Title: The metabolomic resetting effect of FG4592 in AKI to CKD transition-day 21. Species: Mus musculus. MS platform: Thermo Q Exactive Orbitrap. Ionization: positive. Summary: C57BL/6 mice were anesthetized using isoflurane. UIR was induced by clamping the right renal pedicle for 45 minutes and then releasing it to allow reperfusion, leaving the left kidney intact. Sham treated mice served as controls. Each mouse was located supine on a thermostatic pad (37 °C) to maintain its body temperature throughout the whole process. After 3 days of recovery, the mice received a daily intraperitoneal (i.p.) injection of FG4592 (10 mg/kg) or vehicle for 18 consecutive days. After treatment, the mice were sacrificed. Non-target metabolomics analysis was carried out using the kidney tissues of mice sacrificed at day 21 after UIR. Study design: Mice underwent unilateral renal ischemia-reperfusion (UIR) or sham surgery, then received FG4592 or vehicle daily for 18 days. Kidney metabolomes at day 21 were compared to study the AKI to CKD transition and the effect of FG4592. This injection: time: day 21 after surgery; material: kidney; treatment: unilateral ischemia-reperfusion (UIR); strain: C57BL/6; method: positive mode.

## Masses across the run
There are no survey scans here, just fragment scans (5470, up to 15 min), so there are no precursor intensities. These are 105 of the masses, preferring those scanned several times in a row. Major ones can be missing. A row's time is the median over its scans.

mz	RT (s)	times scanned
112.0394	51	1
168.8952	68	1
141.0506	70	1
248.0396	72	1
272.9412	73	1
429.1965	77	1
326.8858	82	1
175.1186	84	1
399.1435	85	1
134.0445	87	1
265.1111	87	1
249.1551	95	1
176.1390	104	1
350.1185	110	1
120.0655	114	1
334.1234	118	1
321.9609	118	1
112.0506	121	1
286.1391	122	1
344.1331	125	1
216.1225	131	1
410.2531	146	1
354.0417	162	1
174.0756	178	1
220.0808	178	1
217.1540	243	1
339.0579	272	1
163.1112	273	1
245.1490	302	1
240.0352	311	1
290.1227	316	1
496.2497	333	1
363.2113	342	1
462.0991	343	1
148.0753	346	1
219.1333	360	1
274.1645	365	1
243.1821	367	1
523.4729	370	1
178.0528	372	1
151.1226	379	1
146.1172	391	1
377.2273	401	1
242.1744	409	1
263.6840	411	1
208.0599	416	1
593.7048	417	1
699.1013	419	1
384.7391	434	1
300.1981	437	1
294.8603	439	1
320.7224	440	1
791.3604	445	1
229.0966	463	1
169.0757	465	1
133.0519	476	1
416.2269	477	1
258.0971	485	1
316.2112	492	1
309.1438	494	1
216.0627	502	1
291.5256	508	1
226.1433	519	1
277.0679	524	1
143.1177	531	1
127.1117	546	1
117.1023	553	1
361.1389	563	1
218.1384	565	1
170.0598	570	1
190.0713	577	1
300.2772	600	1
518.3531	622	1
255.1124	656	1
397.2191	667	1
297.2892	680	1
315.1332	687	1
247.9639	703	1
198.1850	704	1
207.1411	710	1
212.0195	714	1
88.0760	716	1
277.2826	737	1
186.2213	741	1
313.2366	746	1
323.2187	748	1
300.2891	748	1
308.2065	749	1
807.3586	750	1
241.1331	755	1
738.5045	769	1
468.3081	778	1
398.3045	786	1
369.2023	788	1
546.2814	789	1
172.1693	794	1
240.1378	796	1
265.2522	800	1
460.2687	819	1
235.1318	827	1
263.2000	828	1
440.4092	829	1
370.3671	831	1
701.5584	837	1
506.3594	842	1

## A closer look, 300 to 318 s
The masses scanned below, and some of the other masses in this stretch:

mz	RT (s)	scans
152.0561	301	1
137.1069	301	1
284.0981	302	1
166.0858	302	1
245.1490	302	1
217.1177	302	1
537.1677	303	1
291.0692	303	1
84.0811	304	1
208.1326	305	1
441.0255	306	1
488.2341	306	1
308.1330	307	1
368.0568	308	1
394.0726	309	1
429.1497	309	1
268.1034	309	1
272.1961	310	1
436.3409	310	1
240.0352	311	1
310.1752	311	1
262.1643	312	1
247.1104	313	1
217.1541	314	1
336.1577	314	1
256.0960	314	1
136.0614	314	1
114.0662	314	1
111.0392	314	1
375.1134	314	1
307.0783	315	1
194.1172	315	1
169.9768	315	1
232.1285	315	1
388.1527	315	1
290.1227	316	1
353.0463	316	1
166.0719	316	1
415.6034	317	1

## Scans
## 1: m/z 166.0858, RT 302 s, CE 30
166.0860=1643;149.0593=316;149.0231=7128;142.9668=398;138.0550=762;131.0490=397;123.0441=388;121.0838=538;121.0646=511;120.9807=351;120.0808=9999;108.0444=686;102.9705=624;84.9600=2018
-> Ion formula C9H12NO2+; adduct and structure open. May be an in-source fragment.
Peaks: m/z 108.0444 C6H6NO+ (loss of C3H6O); m/z 120.0808 C8H10N+ (loss of CH2O2); m/z 121.0646 C8H9O+ (loss of CH3NO); m/z 138.0550 C7H8NO2+ (loss of C2H4); m/z 166.0860 precursor

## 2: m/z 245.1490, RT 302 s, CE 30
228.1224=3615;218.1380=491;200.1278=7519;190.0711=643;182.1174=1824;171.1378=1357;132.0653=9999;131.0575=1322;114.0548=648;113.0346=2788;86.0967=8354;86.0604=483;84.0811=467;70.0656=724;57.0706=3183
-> Likely formula C11H20N2O4 ([M+H]+, ion C11H21N2O4+). Class: Carboxylic acids and derivatives.
Peaks: m/z 57.0706 C4H9+; m/z 70.0656 C4H8N+; m/z 84.0811 C5H10N+; m/z 86.0604 C4H8NO+; m/z 86.0967 C5H12N+; m/z 113.0346 C4H5N2O2+; m/z 114.0548 C5H8NO2+; m/z 132.0653 C5H10NO3+; m/z 171.1378 C10H19O2+ (loss of CH2N2O2); m/z 182.1174 C10H16NO2+ (loss of CH5NO2); m/z 200.1278 C10H18NO3+ (loss of CH3NO); m/z 218.1380 C10H20NO4+ (loss of HCN); m/z 228.1224 C11H18NO4+ (loss of NH3)
Ranked candidates for C11H20N2O4 [M+H]+: CC(C)CC(N)C(=O)N1CC(O)CC1C(=O)O (0.14); isoleucyl-hydroxyproline, CCC(C)C(N)C(=O)N1CC(O)CC1C(=O)O (0.10); something else (0.76)

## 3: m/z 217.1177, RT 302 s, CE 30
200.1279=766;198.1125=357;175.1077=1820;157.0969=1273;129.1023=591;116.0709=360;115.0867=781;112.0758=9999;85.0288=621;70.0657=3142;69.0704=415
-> C9H16N2O4, seen as [M+H]+. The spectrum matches 2,5-Bis(acetylamino)pentanoic acid, C(=O)(O)C(CCCNC(C)=O)NC(C)=O (MSI level 2).
Peaks: m/z 70.0657 C4H8N+; m/z 85.0288 C4H5O2+; m/z 112.0758 C6H10NO+; m/z 115.0867 C5H11N2O+; m/z 116.0709 C5H10NO2+; m/z 129.1023 C6H13N2O+ (loss of C3H4O3); m/z 157.0969 C7H13N2O2+ (loss of C2H4O2); m/z 175.1077 C7H15N2O3+ (loss of C2H2O)

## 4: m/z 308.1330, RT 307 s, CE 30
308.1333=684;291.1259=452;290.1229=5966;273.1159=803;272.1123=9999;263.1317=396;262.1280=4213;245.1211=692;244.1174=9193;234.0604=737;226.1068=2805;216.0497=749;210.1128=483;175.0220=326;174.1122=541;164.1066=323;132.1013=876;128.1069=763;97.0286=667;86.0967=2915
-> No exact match. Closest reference: a known compound, CC(C)CC(NC(C=O)C(O)C(O)C(O)CO)C(=O)O ([M+H]+ 294.1547), shifted by +13.9793 (+O -H2). Formula C12H21NO8, [M+H]+. The link is tentative.
Peaks: m/z 86.0967 C5H12N+; m/z 97.0286 C5H5O2+; m/z 128.1069 C7H14NO+; m/z 132.1013 C6H14NO2+; m/z 164.1066 C10H14NO+; m/z 174.1122 C8H16NO3+; m/z 210.1128 C11H16NO3+; m/z 226.1068 C11H16NO4+; m/z 234.0604 C8H12NO7+ (loss of C4H10O); m/z 244.1174 C11H18NO5+ (loss of CH2O2 + H2O); m/z 262.1280 C11H20NO6+ (loss of CH2O2); m/z 272.1123 C12H18NO6+ (loss of 2 H2O); m/z 290.1229 C12H20NO7+ (loss of H2O); m/z 308.1333 precursor

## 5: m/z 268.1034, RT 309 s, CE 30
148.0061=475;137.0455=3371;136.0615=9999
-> Adenosine, Nc1ncnc2c1ncn2C1OC(CO)C(O)C1O; C10H13N5O4, [M+H]+. No standard was run. Class: Purine nucleosides.
Peaks: m/z 136.0615 C5H6N5+ protonated adenine; m/z 137.0455 C5H5N4O+
Ranked candidates for C10H13N5O4 [M+H]+: Adenosine, Nc1ncnc2c1ncn2C1OC(CO)C(O)C1O (0.92); something else (0.08)

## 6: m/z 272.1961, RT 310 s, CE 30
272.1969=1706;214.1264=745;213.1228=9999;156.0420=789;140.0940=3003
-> Ion formula probably C13H26N3O3+. This spectrum alone may not be enough to confirm it.
Peaks: m/z 213.1228 C10H17N2O3+ (loss of C3H9N); m/z 272.1969 precursor

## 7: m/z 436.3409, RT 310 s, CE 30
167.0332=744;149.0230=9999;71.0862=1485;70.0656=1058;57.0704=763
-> Likely formula C26H42O4 ([M+NH4]+, ion C26H46NO4+). Class: Benzene and substituted derivatives.
Peaks: m/z 57.0704 C4H9+; m/z 71.0862 C5H11+; m/z 149.0230 C8H5O3+; m/z 167.0332 C8H7O4+

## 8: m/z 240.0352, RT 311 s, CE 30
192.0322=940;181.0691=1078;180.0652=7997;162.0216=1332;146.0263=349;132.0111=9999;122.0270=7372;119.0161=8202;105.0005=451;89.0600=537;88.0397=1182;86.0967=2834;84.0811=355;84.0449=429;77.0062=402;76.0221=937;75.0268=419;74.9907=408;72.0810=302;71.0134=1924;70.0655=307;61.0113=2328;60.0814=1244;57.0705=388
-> Likely formula C7H13NO4S2 ([M+H]+, ion C7H14NO4S2+). Class: Carboxylic acids and derivatives.
Peaks: m/z 60.0814 C3H10N+; m/z 61.0113 C2H5S+; m/z 71.0134 C3H3O2+; m/z 74.9907 C2H3OS+; m/z 75.0268 C3H7S+; m/z 76.0221 C2H6NS+; m/z 77.0062 C2H5OS+; m/z 84.0449 C4H6NO+; m/z 86.0967 C5H12N+; m/z 88.0397 C3H6NO2+; m/z 89.0600 C4H9O2+; m/z 105.0005 C3H5O2S+; m/z 119.0161 C4H7O2S+; m/z 122.0270 C3H8NO2S+; m/z 132.0111 C4H6NO2S+; m/z 162.0216 C5H8NO3S+ (loss of C2H6OS); m/z 192.0322 C6H10NO4S+ (loss of CH4S)
Ranked candidates for C7H13NO4S2 [M+H]+: CSC(CC(=O)O)SCC(N)C(=O)O (in silico) (0.21); something else (0.79)

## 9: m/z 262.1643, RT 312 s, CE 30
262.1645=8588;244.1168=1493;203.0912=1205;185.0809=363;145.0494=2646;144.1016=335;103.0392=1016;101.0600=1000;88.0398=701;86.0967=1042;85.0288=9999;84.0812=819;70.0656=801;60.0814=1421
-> Fragments are those of a acylcarnitine. Mass fits CAR 5:0;O, C12H23NO5, as [M+H]+.
Peaks: m/z 60.0814 C3H10N+; m/z 70.0656 C4H8N+; m/z 84.0812 C5H10N+; m/z 85.0288 C4H5O2+; m/z 86.0967 C5H12N+; m/z 88.0398 C3H6NO2+; m/z 101.0600 C5H9O2+; m/z 103.0392 C4H7O3+; m/z 145.0494 C6H9O4+; m/z 203.0912 C9H15O5+ (loss of C3H9N); m/z 262.1645 precursor

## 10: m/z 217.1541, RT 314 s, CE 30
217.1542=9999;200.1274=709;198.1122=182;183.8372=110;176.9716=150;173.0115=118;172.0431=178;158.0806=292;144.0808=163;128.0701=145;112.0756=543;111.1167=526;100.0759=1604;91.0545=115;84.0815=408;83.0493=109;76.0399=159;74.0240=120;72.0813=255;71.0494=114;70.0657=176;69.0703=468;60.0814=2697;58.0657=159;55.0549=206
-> Ion formula C10H21N2O3+; adduct and structure open. Class: Carboxylic acids and derivatives.
Peaks: m/z 55.0549 C4H7+; m/z 58.0657 C3H8N+; m/z 60.0814 C3H10N+; m/z 69.0703 C5H9+; m/z 70.0657 C4H8N+; m/z 71.0494 C4H7O+; m/z 72.0813 C4H10N+; m/z 74.0240 C2H4NO2+; m/z 76.0399 C2H6NO2+; m/z 83.0493 C5H7O+; m/z 84.0815 C5H10N+; m/z 91.0545 C7H7+; m/z 100.0759 C5H10NO+; m/z 111.1167 C8H15+; m/z 112.0756 C6H10NO+; m/z 128.0701 C6H10NO2+ (loss of C4H11NO); m/z 158.0806 C7H12NO3+ (loss of C3H9N); m/z 200.1274 C10H18NO3+ (loss of NH3); m/z 217.1542 precursor

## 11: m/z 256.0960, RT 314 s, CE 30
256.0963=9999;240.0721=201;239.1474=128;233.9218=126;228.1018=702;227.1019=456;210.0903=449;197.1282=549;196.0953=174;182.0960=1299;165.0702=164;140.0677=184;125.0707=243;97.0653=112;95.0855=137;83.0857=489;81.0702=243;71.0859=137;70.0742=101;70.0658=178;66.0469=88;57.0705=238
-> Ion formula probably C15H14NO3+.

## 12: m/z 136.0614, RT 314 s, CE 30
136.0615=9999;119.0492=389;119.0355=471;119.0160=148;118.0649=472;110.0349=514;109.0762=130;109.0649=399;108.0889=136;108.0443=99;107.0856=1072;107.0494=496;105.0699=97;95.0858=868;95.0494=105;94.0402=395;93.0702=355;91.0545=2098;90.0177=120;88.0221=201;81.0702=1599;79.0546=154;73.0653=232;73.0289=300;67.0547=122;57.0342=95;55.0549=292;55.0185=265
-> Ion formula probably C5H6N5+. The spectrum may be mixed.

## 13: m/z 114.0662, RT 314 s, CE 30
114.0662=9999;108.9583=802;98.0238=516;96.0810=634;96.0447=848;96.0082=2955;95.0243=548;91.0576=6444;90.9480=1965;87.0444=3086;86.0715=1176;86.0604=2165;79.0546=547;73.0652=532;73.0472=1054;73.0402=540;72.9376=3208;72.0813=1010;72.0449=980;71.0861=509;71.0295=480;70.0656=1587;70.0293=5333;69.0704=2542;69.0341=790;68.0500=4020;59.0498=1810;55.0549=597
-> Ion formula probably C4H8N3O+. This spectrum alone may not be enough to confirm it. The spectrum may be mixed.

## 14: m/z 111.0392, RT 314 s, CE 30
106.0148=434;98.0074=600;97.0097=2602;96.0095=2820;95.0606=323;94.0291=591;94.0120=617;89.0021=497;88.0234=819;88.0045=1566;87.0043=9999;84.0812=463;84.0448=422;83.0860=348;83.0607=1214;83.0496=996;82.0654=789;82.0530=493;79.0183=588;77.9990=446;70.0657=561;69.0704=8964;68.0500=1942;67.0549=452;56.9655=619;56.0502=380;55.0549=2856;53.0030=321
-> No annotation. The spectrum may be mixed.

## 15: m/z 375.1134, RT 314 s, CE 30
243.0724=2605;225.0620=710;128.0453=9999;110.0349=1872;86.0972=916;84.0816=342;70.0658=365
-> Likely Nc1c(C(=O)NC(CC(=O)O)C(=O)O)ncn1C1OC(CO)C(O)C1O (C13H18N4O9, [M+H]+). Class: Purine nucleosides.
Peaks: m/z 86.0972 C5H12N+; m/z 110.0349 C4H4N3O+; m/z 128.0453 C4H6N3O2+; m/z 225.0620 C8H9N4O4+; m/z 243.0724 C8H11N4O5+ from *n1cnc(C(=O)NC(CC(=O)O)C(=O)O)c1N
Ranked candidates for C13H18N4O9 [M+H]+: Nc1c(C(=O)NC(CC(=O)O)C(=O)O)ncn1C1OC(CO)C(O)C1O (0.72); something else (0.28)

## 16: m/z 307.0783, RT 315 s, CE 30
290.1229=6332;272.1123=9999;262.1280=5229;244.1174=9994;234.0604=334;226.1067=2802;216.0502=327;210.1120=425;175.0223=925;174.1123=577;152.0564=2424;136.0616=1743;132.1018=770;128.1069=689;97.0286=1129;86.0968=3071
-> Small ions: 136.0616 C5H6N5+, 132.1018 C6H14NO2+, 128.1069 C7H14NO+, 97.0286 C5H5O2+, 86.0968 C5H12N+. Often a marker: 136.0616 (protonated adenine), 86.0968 (leucine or isoleucine immonium); isomers are possible.

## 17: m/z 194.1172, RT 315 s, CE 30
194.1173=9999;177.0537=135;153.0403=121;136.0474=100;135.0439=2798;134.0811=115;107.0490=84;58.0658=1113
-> Tentatively (4-carboxyphenyl)methyl-trimethylazanium, C[N+](C)(C)Cc1ccc(C(=O)O)cc1 or a related isomer (C11H16NO2, [M]+).
Peaks: m/z 58.0658 C3H8N+; m/z 135.0439 C8H7O2+ (loss of C3H9N); m/z 194.1173 precursor
Ranked candidates for C11H16NO2 [M]+: (4-carboxyphenyl)methyl-trimethylazanium, C[N+](C)(C)Cc1ccc(C(=O)O)cc1 (0.44); (3-carboxyphenyl)methyl-trimethylazanium, C[N+](C)(C)Cc1cccc(C(=O)O)c1 (0.06); something else (0.50)

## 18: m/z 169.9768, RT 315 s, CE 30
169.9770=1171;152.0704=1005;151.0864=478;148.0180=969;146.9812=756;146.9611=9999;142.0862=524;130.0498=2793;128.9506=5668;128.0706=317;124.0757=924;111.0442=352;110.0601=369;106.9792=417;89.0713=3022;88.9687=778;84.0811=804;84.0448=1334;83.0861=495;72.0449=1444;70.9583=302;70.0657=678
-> Probably not a sample metabolite as such: iron adduct ion, FeC4H6N2O2+.

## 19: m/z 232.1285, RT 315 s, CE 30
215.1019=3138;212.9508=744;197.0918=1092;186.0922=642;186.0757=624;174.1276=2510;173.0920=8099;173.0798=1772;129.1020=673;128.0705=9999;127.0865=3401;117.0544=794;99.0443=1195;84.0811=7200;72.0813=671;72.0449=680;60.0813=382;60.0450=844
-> [M+H]+ of C9H17N3O4; best candidate, uncertain: N-acetylhomocitrulline, CC(=O)NC(CCCCNC(N)=O)C(=O)O. Class: Carboxylic acids and derivatives. The spectrum may be mixed.
Peaks: m/z 60.0450 C2H6NO+; m/z 72.0449 C3H6NO+; m/z 72.0813 C4H10N+; m/z 84.0811 C5H10N+; m/z 99.0443 C5H7O2+; m/z 117.0544 C5H9O3+; m/z 127.0865 C6H11N2O+; m/z 128.0705 C6H10NO2+; m/z 129.1020 C6H13N2O+; m/z 173.0920 C7H13N2O3+ (loss of C2H5NO); m/z 186.0757 C8H12NO4+ (loss of CH6N2); m/z 197.0918 C9H13N2O3+ (loss of H2O + NH3); m/z 215.1019 C9H15N2O4+ (loss of NH3)
Ranked candidates for C9H17N3O4 [M+H]+: N-acetylhomocitrulline, CC(=O)NC(CCCCNC(N)=O)C(=O)O (0.56); 6-acetamido-2-(carbamoylamino)hexanoic acid, CC(=O)NCCCCC(NC(N)=O)C(=O)O (0.04); something else (0.40)

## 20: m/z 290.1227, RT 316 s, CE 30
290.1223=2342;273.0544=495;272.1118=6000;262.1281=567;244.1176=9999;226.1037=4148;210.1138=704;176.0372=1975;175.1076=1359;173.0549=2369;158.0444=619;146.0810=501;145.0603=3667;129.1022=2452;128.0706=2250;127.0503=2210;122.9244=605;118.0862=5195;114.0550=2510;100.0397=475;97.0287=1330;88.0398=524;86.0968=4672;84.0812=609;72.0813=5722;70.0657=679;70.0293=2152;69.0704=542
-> Likely formula C12H19NO7 ([M+H]+, ion C12H20NO7+). Class: Carboxylic acids and derivatives.
Peaks: m/z 69.0704 C5H9+; m/z 70.0293 C3H4NO+; m/z 70.0657 C4H8N+; m/z 72.0813 C4H10N+; m/z 84.0812 C5H10N+; m/z 86.0968 C5H12N+; m/z 88.0398 C3H6NO2+; m/z 97.0287 C5H5O2+; m/z 100.0397 C4H6NO2+; m/z 114.0550 C5H8NO2+; m/z 118.0862 C5H12NO2+; m/z 128.0706 C6H10NO2+; m/z 146.0810 C6H12NO3+; m/z 158.0444 C6H8NO4+; m/z 244.1176 C11H18NO5+ (loss of CH2O2); m/z 262.1281 C11H20NO6+ (loss of CO); m/z 290.1223 precursor

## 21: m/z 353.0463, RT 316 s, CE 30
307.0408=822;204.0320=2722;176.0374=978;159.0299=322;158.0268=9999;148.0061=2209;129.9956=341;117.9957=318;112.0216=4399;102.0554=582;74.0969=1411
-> Likely formula C11H16N2O7S2 ([M+H]+, ion C11H17N2O7S2+). Class: Carboxylic acids and derivatives.
Peaks: m/z 74.0969 C4H12N+; m/z 102.0554 C4H8NO2+; m/z 112.0216 C5H6NS+; m/z 148.0061 C4H6NO3S+; m/z 158.0268 C6H8NO2S+; m/z 176.0374 C6H10NO3S+; m/z 204.0320 C7H10NO4S+; m/z 307.0408 C10H15N2O5S2+ (loss of CH2O2)

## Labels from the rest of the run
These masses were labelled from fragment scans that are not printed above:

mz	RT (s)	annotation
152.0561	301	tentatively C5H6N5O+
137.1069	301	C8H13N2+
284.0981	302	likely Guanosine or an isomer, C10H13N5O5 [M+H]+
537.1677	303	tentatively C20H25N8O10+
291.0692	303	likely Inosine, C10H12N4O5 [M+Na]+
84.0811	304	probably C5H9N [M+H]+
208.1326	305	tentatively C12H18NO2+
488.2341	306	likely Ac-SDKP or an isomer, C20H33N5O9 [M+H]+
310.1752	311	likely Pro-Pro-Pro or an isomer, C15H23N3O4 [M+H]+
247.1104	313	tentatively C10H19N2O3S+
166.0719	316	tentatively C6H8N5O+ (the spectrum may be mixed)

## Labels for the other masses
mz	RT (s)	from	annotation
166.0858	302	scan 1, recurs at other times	C9H12NO2+ (perhaps background, or a peak's tail)
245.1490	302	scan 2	probably C11H20N2O4 [M+H]+
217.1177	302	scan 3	putatively 2,5-Bis(acetylamino)pentanoic acid, C9H16N2O4 [M+H]+
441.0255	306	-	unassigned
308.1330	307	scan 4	probably C12H21NO8 [M+H]+
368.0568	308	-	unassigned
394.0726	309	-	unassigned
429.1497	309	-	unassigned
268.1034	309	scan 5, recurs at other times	Adenosine, C10H13N5O4 [M+H]+ (perhaps background, or a peak's tail)
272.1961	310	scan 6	tentatively C13H26N3O3+
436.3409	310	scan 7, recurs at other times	probably C26H42O4 [M+NH4]+ (perhaps background, or a peak's tail)
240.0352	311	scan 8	probably C7H13NO4S2 [M+H]+
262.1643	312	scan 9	CAR 5:0;O, C12H23NO5 [M+H]+
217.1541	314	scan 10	C10H21N2O3+
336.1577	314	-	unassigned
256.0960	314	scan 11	tentatively C15H14NO3+
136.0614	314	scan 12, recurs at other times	tentatively C5H6N5+ (the spectrum may be mixed) (perhaps background, or a peak's tail)
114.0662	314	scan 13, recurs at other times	tentatively C4H8N3O+ (the spectrum may be mixed) (perhaps background, or a peak's tail)
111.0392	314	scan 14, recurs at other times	unassigned (perhaps background, or a peak's tail)
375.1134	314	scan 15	likely Nc1c(C(=O)NC(CC(=O)O)C(=O)O)ncn1C1OC(CO)C(O)C1O, C13H18N4O9 [M+H]+
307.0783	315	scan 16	unassigned
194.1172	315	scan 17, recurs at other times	tentatively (4-carboxyphenyl)methyl-trimethylazanium or an isomer, C11H16NO2 [M]+, usually a lab contaminant (perhaps background, or a peak's tail)
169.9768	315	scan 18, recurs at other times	probably an iron adduct ion (perhaps background, or a peak's tail)
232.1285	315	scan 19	tentatively N-acetylhomocitrulline, C9H17N3O4 [M+H]+ (the spectrum may be mixed)
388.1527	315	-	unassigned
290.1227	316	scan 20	probably C12H19NO7 [M+H]+
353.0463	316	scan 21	probably C11H16N2O7S2 [M+H]+
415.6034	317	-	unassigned